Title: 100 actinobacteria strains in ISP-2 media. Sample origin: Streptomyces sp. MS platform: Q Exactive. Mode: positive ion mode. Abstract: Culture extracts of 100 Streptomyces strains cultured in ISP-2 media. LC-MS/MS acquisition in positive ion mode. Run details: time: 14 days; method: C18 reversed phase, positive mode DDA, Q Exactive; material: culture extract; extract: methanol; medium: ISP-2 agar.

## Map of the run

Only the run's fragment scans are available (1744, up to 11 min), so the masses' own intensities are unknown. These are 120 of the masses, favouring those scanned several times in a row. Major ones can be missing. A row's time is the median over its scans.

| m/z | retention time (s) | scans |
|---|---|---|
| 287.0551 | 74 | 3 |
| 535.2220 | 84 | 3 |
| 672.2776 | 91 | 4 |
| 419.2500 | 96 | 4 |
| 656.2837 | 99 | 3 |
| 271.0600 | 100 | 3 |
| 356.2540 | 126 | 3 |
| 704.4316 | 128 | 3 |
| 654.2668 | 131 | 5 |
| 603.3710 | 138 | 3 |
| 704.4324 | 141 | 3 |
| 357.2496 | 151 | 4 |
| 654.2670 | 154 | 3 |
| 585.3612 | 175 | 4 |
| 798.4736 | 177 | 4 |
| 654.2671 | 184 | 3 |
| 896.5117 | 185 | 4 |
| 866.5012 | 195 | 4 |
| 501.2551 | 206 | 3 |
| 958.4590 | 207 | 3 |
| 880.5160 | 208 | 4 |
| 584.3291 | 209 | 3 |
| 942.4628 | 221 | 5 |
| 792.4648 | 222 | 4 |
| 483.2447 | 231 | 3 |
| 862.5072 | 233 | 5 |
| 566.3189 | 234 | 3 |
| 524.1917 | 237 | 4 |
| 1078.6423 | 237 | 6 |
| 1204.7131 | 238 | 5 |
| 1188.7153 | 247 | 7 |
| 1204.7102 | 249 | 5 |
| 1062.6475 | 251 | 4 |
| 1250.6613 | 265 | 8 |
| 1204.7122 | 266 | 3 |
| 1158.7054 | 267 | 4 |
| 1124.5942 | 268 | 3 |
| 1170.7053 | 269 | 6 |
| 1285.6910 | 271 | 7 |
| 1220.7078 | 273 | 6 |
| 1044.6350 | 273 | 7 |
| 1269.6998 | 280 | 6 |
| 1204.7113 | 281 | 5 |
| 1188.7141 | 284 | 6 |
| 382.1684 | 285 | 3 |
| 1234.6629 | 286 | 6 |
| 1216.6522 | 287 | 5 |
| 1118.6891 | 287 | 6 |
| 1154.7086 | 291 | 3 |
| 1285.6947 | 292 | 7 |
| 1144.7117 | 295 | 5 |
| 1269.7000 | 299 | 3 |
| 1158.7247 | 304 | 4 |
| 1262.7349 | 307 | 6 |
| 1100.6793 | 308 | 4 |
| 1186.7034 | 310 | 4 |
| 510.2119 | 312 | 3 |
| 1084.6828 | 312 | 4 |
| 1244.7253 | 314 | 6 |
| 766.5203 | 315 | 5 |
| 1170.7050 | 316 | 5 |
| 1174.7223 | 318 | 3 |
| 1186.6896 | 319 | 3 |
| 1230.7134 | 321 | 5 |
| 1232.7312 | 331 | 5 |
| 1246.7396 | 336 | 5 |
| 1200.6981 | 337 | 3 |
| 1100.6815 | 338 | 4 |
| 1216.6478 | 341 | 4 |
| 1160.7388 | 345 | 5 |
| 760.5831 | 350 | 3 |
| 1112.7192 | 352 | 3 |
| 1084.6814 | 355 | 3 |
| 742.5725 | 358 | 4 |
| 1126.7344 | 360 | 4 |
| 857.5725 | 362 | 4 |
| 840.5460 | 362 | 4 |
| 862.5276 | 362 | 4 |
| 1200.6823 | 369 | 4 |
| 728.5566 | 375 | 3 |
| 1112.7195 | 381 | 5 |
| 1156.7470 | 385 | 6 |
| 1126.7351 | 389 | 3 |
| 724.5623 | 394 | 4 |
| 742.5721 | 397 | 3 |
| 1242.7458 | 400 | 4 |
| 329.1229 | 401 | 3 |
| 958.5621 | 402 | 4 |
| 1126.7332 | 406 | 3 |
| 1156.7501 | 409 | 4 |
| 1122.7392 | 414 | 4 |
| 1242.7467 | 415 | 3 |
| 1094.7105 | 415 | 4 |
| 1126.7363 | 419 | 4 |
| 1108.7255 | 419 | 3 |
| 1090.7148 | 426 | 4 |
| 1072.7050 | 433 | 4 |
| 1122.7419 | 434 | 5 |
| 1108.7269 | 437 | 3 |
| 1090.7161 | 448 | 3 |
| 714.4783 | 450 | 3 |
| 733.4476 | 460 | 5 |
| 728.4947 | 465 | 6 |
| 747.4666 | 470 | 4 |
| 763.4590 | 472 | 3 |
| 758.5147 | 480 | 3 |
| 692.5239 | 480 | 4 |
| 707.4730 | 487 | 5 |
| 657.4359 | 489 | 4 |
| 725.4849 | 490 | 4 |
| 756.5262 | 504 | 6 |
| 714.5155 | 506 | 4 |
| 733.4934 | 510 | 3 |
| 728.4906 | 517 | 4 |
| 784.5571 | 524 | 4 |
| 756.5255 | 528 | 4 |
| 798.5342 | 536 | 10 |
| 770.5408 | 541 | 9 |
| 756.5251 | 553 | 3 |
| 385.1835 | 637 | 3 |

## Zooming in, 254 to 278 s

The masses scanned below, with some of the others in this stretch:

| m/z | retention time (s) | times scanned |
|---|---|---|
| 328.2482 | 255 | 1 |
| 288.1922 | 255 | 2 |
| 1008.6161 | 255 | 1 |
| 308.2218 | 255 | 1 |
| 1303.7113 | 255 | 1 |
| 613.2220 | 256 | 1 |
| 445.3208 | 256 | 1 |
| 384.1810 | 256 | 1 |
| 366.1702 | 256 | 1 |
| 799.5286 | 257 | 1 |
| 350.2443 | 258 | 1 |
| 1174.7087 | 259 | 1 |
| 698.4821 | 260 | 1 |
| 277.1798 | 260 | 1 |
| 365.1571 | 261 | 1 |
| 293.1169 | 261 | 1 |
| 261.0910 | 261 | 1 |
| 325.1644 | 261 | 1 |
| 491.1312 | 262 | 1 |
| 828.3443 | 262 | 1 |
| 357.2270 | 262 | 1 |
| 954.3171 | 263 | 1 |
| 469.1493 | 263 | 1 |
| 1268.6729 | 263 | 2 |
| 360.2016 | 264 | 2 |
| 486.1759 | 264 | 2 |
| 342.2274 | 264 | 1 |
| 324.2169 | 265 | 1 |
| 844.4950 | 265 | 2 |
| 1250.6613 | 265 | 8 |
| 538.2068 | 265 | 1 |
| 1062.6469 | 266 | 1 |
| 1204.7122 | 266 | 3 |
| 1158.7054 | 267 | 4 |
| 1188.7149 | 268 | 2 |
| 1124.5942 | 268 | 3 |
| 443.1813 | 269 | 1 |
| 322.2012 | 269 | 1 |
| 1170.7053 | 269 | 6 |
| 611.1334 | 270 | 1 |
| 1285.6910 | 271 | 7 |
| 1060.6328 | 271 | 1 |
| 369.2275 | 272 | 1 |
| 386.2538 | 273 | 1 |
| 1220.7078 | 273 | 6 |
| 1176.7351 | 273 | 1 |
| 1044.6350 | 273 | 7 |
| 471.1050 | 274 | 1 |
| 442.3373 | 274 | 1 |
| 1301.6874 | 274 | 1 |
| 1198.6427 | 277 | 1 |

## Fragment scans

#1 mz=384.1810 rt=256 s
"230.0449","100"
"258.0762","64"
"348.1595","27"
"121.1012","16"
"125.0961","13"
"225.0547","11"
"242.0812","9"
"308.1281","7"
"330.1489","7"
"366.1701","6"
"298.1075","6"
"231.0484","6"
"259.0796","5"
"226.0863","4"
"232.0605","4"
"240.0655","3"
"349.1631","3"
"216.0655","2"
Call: The ion is C22H26NO5+. (p = 1.00).
Annotated peaks:
121.1012 = C9H13+
125.0961 = C8H13O+
225.0547 = C14H9O3+ loss of C8H17NO2
226.0863 = C14H12NO2+ loss of C8H14O3
230.0449 = C12H8NO4+ loss of C10H18O
242.0812 = C14H12NO3+ loss of C8H14O2
258.0762 = C14H12NO4+ loss of C8H14O
298.1075 = C17H16NO4+ loss of C5H10O
308.1281 = C19H18NO3+ loss of C3H8O2
330.1489 = C22H20NO2+ loss of 3 H2O
348.1595 = C22H22NO3+ loss of 2 H2O
366.1701 = C22H24NO4+ loss of H2O

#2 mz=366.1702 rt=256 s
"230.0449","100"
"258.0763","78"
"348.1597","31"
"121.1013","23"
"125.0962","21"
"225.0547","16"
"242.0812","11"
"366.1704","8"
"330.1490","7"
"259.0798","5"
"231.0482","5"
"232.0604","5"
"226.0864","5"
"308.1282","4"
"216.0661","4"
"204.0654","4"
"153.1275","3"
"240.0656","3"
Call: The ion is C22H24NO4+. (p = 0.98).
Annotated peaks:
121.1013 = C9H13+
125.0962 = C8H13O+
225.0547 = C14H9O3+ loss of C8H15NO
226.0864 = C14H12NO2+ loss of C8H12O2
230.0449 = C12H8NO4+ loss of C10H16
232.0604 = C12H10NO4+ loss of C10H14
242.0812 = C14H12NO3+ loss of C8H12O
258.0763 = C14H12NO4+ loss of C8H12
308.1282 = C19H18NO3+ loss of C3H6O
330.1490 = C22H20NO2+ loss of 2 H2O
348.1597 = C22H22NO3+ loss of H2O
366.1704 = C22H24NO4+ precursor

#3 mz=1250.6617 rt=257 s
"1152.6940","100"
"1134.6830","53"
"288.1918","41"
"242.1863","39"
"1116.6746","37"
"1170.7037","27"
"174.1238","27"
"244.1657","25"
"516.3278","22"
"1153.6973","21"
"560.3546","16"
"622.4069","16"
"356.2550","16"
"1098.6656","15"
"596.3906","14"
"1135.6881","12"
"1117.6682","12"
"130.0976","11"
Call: Mass differences fit SO3 to 1170.7037. Fragments with one fitting formula: 174.1238 C7H16N3O2+, 130.0976 C5H12N3O+.

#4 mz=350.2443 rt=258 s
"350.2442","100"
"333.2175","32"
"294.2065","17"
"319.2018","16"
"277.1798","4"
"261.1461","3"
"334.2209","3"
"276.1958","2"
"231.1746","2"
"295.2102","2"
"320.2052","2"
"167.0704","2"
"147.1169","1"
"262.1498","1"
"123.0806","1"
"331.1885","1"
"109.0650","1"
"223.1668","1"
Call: Best formula C19H31N3O3 as [M+H]+; not identified further.
Annotated peaks:
123.0806 = C8H11O+
147.1169 = C11H15+
167.0704 = C9H11O3+ loss of C10H21N3
231.1746 = C16H23O+ loss of C3H9N3O2
276.1958 = C17H26NO2+ loss of C2H6N2O
277.1798 = C17H25O3+ loss of C2H7N3
294.2065 = C17H28NO3+ loss of C2H4N2
319.2018 = C18H27N2O3+ loss of CH5N
333.2175 = C19H29N2O3+ loss of NH3
350.2442 = C19H32N3O3+ precursor

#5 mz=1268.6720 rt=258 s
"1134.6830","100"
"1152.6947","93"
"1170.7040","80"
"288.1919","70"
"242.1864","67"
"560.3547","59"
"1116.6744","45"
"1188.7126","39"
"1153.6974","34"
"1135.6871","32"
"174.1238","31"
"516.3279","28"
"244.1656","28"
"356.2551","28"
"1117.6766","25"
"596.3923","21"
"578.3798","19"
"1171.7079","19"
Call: Fragments with one fitting formula: 174.1238 C7H16N3O2+.

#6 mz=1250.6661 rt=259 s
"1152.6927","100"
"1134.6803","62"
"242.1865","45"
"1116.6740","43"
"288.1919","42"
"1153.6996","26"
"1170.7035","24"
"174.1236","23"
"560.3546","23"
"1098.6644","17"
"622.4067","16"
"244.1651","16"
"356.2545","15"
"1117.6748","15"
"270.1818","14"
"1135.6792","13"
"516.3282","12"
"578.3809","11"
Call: Mass differences fit H3PO4 to 1152.6927. Fragments with one fitting formula: 174.1236 C7H16N3O2+.

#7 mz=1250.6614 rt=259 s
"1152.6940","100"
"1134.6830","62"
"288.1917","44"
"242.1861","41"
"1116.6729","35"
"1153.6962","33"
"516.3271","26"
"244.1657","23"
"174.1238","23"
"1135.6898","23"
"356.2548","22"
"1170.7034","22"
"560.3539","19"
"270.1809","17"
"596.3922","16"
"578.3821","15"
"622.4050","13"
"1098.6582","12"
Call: Mass differences fit SO3 to 1170.7034. Fragments with one fitting formula: 174.1238 C7H16N3O2+.

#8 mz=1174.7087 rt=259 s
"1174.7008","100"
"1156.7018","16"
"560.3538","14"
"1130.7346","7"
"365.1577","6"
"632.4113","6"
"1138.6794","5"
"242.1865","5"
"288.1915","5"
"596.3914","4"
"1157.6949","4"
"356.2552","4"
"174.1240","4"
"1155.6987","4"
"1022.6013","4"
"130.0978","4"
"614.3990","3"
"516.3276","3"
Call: Mass differences fit H2O to 1156.7018. Fragments with one fitting formula: 174.1240 C7H16N3O2+, 130.0978 C5H12N3O+.

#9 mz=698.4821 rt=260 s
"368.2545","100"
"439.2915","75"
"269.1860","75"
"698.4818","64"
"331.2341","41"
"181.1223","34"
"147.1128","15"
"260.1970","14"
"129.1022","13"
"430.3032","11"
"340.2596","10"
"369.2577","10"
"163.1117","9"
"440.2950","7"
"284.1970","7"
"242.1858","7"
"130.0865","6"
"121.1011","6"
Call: Fragments with one fitting formula: 163.1117 C11H15O+, 147.1128 C6H15N2O2+, 130.0865 C6H12NO2+, 129.1022 C6H13N2O+, 121.1011 C9H13+.

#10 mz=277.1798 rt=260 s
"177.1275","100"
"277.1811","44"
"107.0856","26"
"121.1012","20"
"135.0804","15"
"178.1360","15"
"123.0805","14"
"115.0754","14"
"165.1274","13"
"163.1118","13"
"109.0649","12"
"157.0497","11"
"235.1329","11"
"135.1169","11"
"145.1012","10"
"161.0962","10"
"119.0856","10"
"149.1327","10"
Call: The ion is C17H25O3+. (p = 0.98).
Annotated peaks:
107.0856 = C8H11+ loss of C9H14O3
109.0649 = C7H9O+ loss of C10H16O2
115.0754 = C6H11O2+ loss of C11H14O
119.0856 = C9H11+ loss of C8H14O3
121.1012 = C9H13+ loss of C8H12O3
123.0805 = C8H11O+ loss of C9H14O2
135.0804 = C9H11O+ loss of C8H14O2
135.1169 = C10H15+ loss of C7H10O3
145.1012 = C11H13+ loss of C6H12O3
149.1327 = C11H17+ loss of C6H8O3
161.0962 = C11H13O+ loss of C6H12O2
163.1118 = C11H15O+ loss of C6H10O2
165.1274 = C11H17O+ loss of C6H8O2
177.1275 = C12H17O+ loss of C5H8O2
178.1360 = C12H18O+•
235.1329 = C14H19O3+ loss of C3H6
277.1811 = C17H25O3+ precursor

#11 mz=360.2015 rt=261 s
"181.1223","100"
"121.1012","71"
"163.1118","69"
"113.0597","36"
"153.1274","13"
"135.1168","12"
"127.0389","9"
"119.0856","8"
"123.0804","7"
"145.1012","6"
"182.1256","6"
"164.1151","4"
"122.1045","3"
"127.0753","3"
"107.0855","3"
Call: Likely formula C17H26O7 ([M+NH4]+, ion C17H30NO7+). (p = 0.98).
Annotated peaks:
113.0597 = C6H9O2+
119.0856 = C9H11+
121.1012 = C9H13+
123.0804 = C8H11O+
127.0389 = C6H7O3+
135.1168 = C10H15+
145.1012 = C11H13+
153.1274 = C10H17O+
163.1118 = C11H15O+ loss of C6H15NO6
181.1223 = C11H17O2+ loss of C6H13NO5

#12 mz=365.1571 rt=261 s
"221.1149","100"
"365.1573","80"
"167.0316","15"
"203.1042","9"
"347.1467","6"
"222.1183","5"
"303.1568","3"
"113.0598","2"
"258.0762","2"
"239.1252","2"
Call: Appears at about the same time as scan 11, and together they fit one molecule, C17H26O7, as [M+NH4]+ there and [M+Na]+ here. The ion is then C17H26NaO7+.
Annotated peaks:
167.0316 = C6H8NaO4+ loss of C11H18O3
203.1042 = C11H16NaO2+ loss of C6H10O5
221.1149 = C11H18NaO3+ loss of C6H8O4
347.1467 = C17H24NaO6+ loss of H2O
365.1573 = C17H26NaO7+ precursor

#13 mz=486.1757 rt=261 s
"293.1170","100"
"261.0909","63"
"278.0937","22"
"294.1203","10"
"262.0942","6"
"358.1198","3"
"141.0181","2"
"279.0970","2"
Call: [M+NH4]+ of C25H24O9. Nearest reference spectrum Echoside B, COc1c(-c2ccccc2)cc(OC2OC(C(=O)O)C(O)C(O)C2O)c(-c2ccccc2)c1O; the fit is partial, so an isomer is as likely.
Annotated peaks:
261.0909 = C18H13O2+
278.0937 = C18H14O3+•
293.1170 = C19H17O3+ loss of C6H11NO6

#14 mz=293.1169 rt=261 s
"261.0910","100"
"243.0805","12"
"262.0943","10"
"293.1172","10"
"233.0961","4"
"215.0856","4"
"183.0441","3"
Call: The ion is C19H17O3+. (p = 1.00). Likely class: Benzene and substituted derivatives.
Annotated peaks:
215.0856 = C17H11+ loss of C2H6O3
233.0961 = C17H13O+ loss of C2H4O2
243.0805 = C18H11O+
261.0910 = C18H13O2+ loss of CH4O
293.1172 = C19H17O3+ precursor

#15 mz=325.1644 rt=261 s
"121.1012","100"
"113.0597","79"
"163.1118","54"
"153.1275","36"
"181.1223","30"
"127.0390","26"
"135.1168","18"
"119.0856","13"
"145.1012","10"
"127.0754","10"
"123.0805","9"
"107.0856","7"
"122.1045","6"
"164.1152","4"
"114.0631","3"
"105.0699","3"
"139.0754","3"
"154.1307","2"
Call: Appears at about the same time as scan 11, and the two masses fit one molecule, C17H26O7, as [M+NH4]+ there and [M+H-H2O]+ here. That would make the ion C17H25O6+.
Annotated peaks:
107.0856 = C8H11+
113.0597 = C6H9O2+
119.0856 = C9H11+
121.1012 = C9H13+
123.0805 = C8H11O+
127.0390 = C6H7O3+ loss of C11H18O3
127.0754 = C7H11O2+ loss of C10H14O4
135.1168 = C10H15+ loss of C7H10O6
145.1012 = C11H13+ loss of C6H12O6
153.1275 = C10H17O+ loss of C7H8O5
163.1118 = C11H15O+ loss of C6H10O5
181.1223 = C11H17O2+ loss of C6H8O4

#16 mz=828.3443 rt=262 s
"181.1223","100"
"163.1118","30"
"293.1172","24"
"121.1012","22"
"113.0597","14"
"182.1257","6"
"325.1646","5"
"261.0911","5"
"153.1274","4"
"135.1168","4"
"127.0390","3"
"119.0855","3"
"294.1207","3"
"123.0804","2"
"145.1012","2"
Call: Fragments with one fitting formula: 163.1118 C11H15O+, 121.1012 C9H13+, 113.0597 C6H9O2+.

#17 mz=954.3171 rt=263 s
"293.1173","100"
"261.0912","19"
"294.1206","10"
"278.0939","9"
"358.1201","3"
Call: Elutes with scan 13, and together they fit one molecule, C25H24O9, as [M+NH4]+ there and [2M+NH4]+ here. Likely Echoside B, COc1c(-c2ccccc2)cc(OC2OC(C(=O)O)C(O)C(O)C2O)c(-c2ccccc2)c1O or a close isomer (C25H24O9, [2M+NH4]+). Another ion of the same compound would help confirm this. (p = 0.79).
Annotated peaks:
261.0912 = C18H13O2+
293.1173 = C19H17O3+

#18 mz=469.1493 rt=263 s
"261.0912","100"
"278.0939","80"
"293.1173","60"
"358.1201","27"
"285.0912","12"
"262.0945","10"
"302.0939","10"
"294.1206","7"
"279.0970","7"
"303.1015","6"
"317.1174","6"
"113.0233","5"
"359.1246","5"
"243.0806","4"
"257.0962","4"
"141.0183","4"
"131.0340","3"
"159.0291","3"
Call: Appears at about the same time as scan 13, and the two masses fit one molecule, C25H24O9, as [M+NH4]+ there and [M+H]+ here. Likely Echoside B, COc1c(-c2ccccc2)cc(OC2OC(C(=O)O)C(O)C(O)C2O)c(-c2ccccc2)c1O or a close isomer (C25H24O9, [M+H]+). (p = 0.86).
Ranked candidates for C25H24O9 [M+H]+:
Echoside B, COc1c(-c2ccccc2)cc(OC2OC(C(=O)O)C(O)C(O)C2O)c(-c2ccccc2)c1O 0.39
none of these 0.61
Annotated peaks:
113.0233 = C5H5O3+
243.0806 = C18H11O+
261.0912 = C18H13O2+
278.0939 = C18H14O3+•
285.0912 = C20H13O2+ loss of C5H12O7
293.1173 = C19H17O3+ loss of C6H8O6
303.1015 = C20H15O3+ loss of C5H10O6
317.1174 = C21H17O3+ loss of C4H8O6
358.1201 = C23H18O4+•

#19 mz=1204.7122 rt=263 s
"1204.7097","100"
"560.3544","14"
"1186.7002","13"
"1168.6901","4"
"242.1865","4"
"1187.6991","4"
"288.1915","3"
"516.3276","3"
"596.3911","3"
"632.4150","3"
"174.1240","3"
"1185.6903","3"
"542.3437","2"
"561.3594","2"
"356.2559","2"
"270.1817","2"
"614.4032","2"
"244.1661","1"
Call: Mass differences fit H2O to 1186.7002, 2 H2O to 1168.6901.

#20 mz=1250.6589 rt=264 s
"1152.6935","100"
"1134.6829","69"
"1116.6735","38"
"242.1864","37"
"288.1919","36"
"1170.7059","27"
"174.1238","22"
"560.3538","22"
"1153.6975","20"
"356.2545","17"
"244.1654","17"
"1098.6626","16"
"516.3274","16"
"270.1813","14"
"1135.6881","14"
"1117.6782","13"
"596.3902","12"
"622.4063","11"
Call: Mass differences fit SO3 to 1170.7059. Fragments with one fitting formula: 174.1238 C7H16N3O2+.

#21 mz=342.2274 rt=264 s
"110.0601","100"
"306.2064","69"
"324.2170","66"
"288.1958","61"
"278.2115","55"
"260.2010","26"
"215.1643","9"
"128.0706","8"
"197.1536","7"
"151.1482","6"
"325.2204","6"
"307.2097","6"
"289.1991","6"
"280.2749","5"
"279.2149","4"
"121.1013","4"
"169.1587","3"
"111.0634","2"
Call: Likely formula C18H31NO5 ([M+H]+, ion C18H32NO5+). (p = 0.90).
Annotated peaks:
110.0601 = C6H8NO+
128.0706 = C6H10NO2+
151.1482 = C11H19+ loss of C7H13NO5
197.1536 = C12H21O2+ loss of C6H11NO3
215.1643 = C12H23O3+ loss of C6H9NO2
260.2010 = C17H26NO+
278.2115 = C17H28NO2+ loss of CH2O2 + H2O
288.1958 = C18H26NO2+ loss of 3 H2O
306.2064 = C18H28NO3+ loss of 2 H2O
324.2170 = C18H30NO4+ loss of H2O

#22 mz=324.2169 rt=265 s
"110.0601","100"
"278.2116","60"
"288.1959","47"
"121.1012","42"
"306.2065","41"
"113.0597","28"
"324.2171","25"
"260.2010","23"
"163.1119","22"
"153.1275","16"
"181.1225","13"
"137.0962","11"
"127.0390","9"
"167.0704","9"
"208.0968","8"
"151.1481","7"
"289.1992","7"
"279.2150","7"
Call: Comes out with scan 21, and the two masses fit one molecule, C18H31NO5, as [M+H]+ there and [M+H-H2O]+ here. The ion is then C18H30NO4+.
Annotated peaks:
110.0601 = C6H8NO+
113.0597 = C6H9O2+
121.1012 = C9H13+
127.0390 = C6H7O3+ loss of C12H23NO
137.0962 = C9H13O+ loss of C9H17NO3
151.1481 = C11H19+ loss of C7H11NO4
153.1275 = C10H17O+ loss of C8H13NO3
163.1119 = C11H15O+ loss of C7H15NO3
167.0704 = C9H11O3+ loss of C9H19NO
181.1225 = C11H17O2+ loss of C7H13NO2
208.0968 = C11H14NO3+ loss of C7H16O
260.2010 = C17H26NO+ loss of CH2O2 + H2O
278.2116 = C17H28NO2+ loss of CH2O2
288.1959 = C18H26NO2+ loss of 2 H2O
306.2065 = C18H28NO3+ loss of H2O
324.2171 = C18H30NO4+ precursor

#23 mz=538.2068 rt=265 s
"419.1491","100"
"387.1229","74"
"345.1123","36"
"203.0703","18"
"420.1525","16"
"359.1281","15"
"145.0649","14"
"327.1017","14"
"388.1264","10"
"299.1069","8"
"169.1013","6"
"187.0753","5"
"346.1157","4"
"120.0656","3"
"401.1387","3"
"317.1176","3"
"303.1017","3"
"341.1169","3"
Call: Best ion formula, uncertain: C29H32NO9+. (p = 0.77).
Annotated peaks:
145.0649 = C10H9O+
169.1013 = C13H13+
187.0753 = C12H11O2+
203.0703 = C12H11O3+
299.1069 = C21H15O2+
327.1017 = C22H15O3+
345.1123 = C22H17O4+ loss of C7H15NO5
359.1281 = C23H19O4+ loss of C6H13NO5
387.1229 = C24H19O5+ loss of C5H13NO4
419.1491 = C25H23O6+ loss of C4H9NO3

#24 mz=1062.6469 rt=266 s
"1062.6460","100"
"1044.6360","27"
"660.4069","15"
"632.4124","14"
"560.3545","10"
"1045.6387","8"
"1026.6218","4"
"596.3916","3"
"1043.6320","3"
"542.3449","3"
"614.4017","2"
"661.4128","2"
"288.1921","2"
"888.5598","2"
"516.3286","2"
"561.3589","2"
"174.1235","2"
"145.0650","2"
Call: Mass differences fit H2O to 1044.6360. Fragments with one fitting formula: 174.1235 C7H16N3O2+.

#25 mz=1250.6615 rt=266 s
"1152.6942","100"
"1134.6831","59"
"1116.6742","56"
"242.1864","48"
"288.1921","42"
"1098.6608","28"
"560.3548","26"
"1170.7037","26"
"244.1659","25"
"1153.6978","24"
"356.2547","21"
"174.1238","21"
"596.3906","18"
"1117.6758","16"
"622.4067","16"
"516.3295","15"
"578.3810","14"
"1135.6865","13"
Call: Mass differences fit SO3 to 1170.7037. Fragments with one fitting formula: 174.1238 C7H16N3O2+.

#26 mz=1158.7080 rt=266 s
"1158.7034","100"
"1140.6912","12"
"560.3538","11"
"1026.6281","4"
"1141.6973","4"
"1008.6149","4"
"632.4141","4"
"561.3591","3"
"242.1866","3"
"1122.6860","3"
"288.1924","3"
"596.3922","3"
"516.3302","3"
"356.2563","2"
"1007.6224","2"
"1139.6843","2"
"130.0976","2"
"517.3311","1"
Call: Mass differences fit 2 H2O to 1122.6860. Fragments with one fitting formula: 130.0976 C5H12N3O+.

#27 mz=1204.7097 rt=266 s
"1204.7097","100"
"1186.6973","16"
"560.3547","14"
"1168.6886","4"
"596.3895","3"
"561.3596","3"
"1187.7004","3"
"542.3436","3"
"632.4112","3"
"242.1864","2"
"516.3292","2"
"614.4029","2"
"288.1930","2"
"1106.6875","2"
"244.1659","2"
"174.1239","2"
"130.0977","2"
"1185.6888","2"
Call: Mass differences fit H2O to 1186.6973, 2 H2O to 1168.6886. Fragments with one fitting formula: 174.1239 C7H16N3O2+, 130.0977 C5H12N3O+.

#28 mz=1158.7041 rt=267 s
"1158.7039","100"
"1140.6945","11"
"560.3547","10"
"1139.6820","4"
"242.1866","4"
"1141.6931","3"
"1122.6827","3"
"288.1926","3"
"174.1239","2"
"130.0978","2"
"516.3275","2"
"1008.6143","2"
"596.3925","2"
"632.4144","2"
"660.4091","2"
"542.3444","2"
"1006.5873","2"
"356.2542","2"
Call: Mass differences fit H2O to 1140.6945, 2 H2O to 1122.6827. Fragments with one fitting formula: 174.1239 C7H16N3O2+, 130.0978 C5H12N3O+.

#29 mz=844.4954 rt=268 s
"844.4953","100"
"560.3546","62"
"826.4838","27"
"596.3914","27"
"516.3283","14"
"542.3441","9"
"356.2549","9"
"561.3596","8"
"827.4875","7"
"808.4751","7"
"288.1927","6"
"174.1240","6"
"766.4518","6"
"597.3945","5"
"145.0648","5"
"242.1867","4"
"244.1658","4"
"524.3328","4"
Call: Mass differences fit H2O to 826.4838, 2 H2O to 808.4751. Fragments with one fitting formula: 174.1240 C7H16N3O2+.

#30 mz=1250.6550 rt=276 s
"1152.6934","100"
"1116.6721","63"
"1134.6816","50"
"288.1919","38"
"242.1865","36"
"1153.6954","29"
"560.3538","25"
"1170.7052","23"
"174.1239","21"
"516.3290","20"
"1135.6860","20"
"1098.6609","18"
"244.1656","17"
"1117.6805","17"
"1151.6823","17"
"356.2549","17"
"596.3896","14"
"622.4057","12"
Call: Fragments with one fitting formula: 174.1239 C7H16N3O2+.

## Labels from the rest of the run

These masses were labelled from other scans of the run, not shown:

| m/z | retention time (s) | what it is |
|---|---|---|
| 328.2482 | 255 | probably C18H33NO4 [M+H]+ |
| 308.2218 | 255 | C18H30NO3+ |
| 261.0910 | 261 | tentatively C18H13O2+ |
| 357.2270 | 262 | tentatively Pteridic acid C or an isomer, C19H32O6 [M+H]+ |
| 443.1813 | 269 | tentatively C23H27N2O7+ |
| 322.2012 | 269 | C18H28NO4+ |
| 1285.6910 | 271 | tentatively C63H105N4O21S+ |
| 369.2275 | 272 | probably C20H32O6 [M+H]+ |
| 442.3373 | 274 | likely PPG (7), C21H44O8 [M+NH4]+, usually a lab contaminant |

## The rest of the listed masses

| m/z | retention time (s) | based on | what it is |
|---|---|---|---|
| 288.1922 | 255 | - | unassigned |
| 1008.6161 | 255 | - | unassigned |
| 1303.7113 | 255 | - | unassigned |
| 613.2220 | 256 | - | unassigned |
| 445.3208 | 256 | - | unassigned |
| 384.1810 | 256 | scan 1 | C22H26NO5+ |
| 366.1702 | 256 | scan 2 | C22H24NO4+ |
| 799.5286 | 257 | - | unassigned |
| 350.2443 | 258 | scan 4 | probably C19H31N3O3 [M+H]+ |
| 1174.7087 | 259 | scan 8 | unassigned |
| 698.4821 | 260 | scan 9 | unassigned |
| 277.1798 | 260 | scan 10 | C17H25O3+ |
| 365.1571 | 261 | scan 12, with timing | probably [M+Na]+ of the molecule that gives 360.2016 (C17H26O7) |
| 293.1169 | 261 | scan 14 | C19H17O3+ |
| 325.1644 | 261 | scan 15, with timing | probably [M+H-H2O]+ of the molecule that gives 360.2016 (C17H26O7) |
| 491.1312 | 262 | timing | probably [M+Na]+ of the molecule that gives 469.1493 (likely Echoside B or an isomer) |
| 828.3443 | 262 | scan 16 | unassigned |
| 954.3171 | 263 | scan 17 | likely Echoside B or an isomer, C25H24O9 [2M+NH4]+ |
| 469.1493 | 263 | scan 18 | likely Echoside B or an isomer, C25H24O9 [M+H]+ |
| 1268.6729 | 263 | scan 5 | unassigned |
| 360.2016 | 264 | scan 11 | probably C17H26O7 [M+NH4]+ |
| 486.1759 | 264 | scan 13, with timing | probably [M+NH4]+ of the molecule that gives 469.1493 (likely Echoside B or an isomer) |
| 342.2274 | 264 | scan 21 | probably C18H31NO5 [M+H]+ |
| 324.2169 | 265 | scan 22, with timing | probably [M+H-H2O]+ of the molecule that gives 342.2274 (C18H31NO5) |
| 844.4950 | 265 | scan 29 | unassigned |
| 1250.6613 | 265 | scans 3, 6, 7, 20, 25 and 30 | unassigned |
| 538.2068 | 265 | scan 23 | tentatively C29H32NO9+ |
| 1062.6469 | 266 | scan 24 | unassigned |
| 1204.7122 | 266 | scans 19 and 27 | unassigned |
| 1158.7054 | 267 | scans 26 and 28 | unassigned |
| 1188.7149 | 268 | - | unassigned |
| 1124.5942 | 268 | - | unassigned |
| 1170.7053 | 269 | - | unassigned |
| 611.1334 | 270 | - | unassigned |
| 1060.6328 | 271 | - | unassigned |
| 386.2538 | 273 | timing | probably [M+NH4]+ of the molecule that gives 369.2275 (C20H32O6) |
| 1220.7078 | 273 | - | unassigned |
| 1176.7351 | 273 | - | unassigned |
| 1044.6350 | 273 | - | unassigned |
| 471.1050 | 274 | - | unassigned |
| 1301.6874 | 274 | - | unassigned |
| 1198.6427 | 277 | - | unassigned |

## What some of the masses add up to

- At 263 s, 3 masses probably come from one molecule, likely Echoside B or an isomer (C25H24O9): 469.1493 [M+H]+, 491.1312 [M+Na]+ and 486.1759 [M+NH4]+.
- At 264 s, 3 masses probably come from one molecule, C17H26O7: 360.2016 [M+NH4]+, 365.1571 [M+Na]+ and 325.1644 [M+H-H2O]+.
- At 264 s, 2 masses probably come from one molecule, C18H31NO5: 342.2274 [M+H]+ and 324.2169 [M+H-H2O]+.
- At 272 s, 2 masses probably come from one molecule, C20H32O6: 369.2275 [M+H]+ and 386.2538 [M+NH4]+.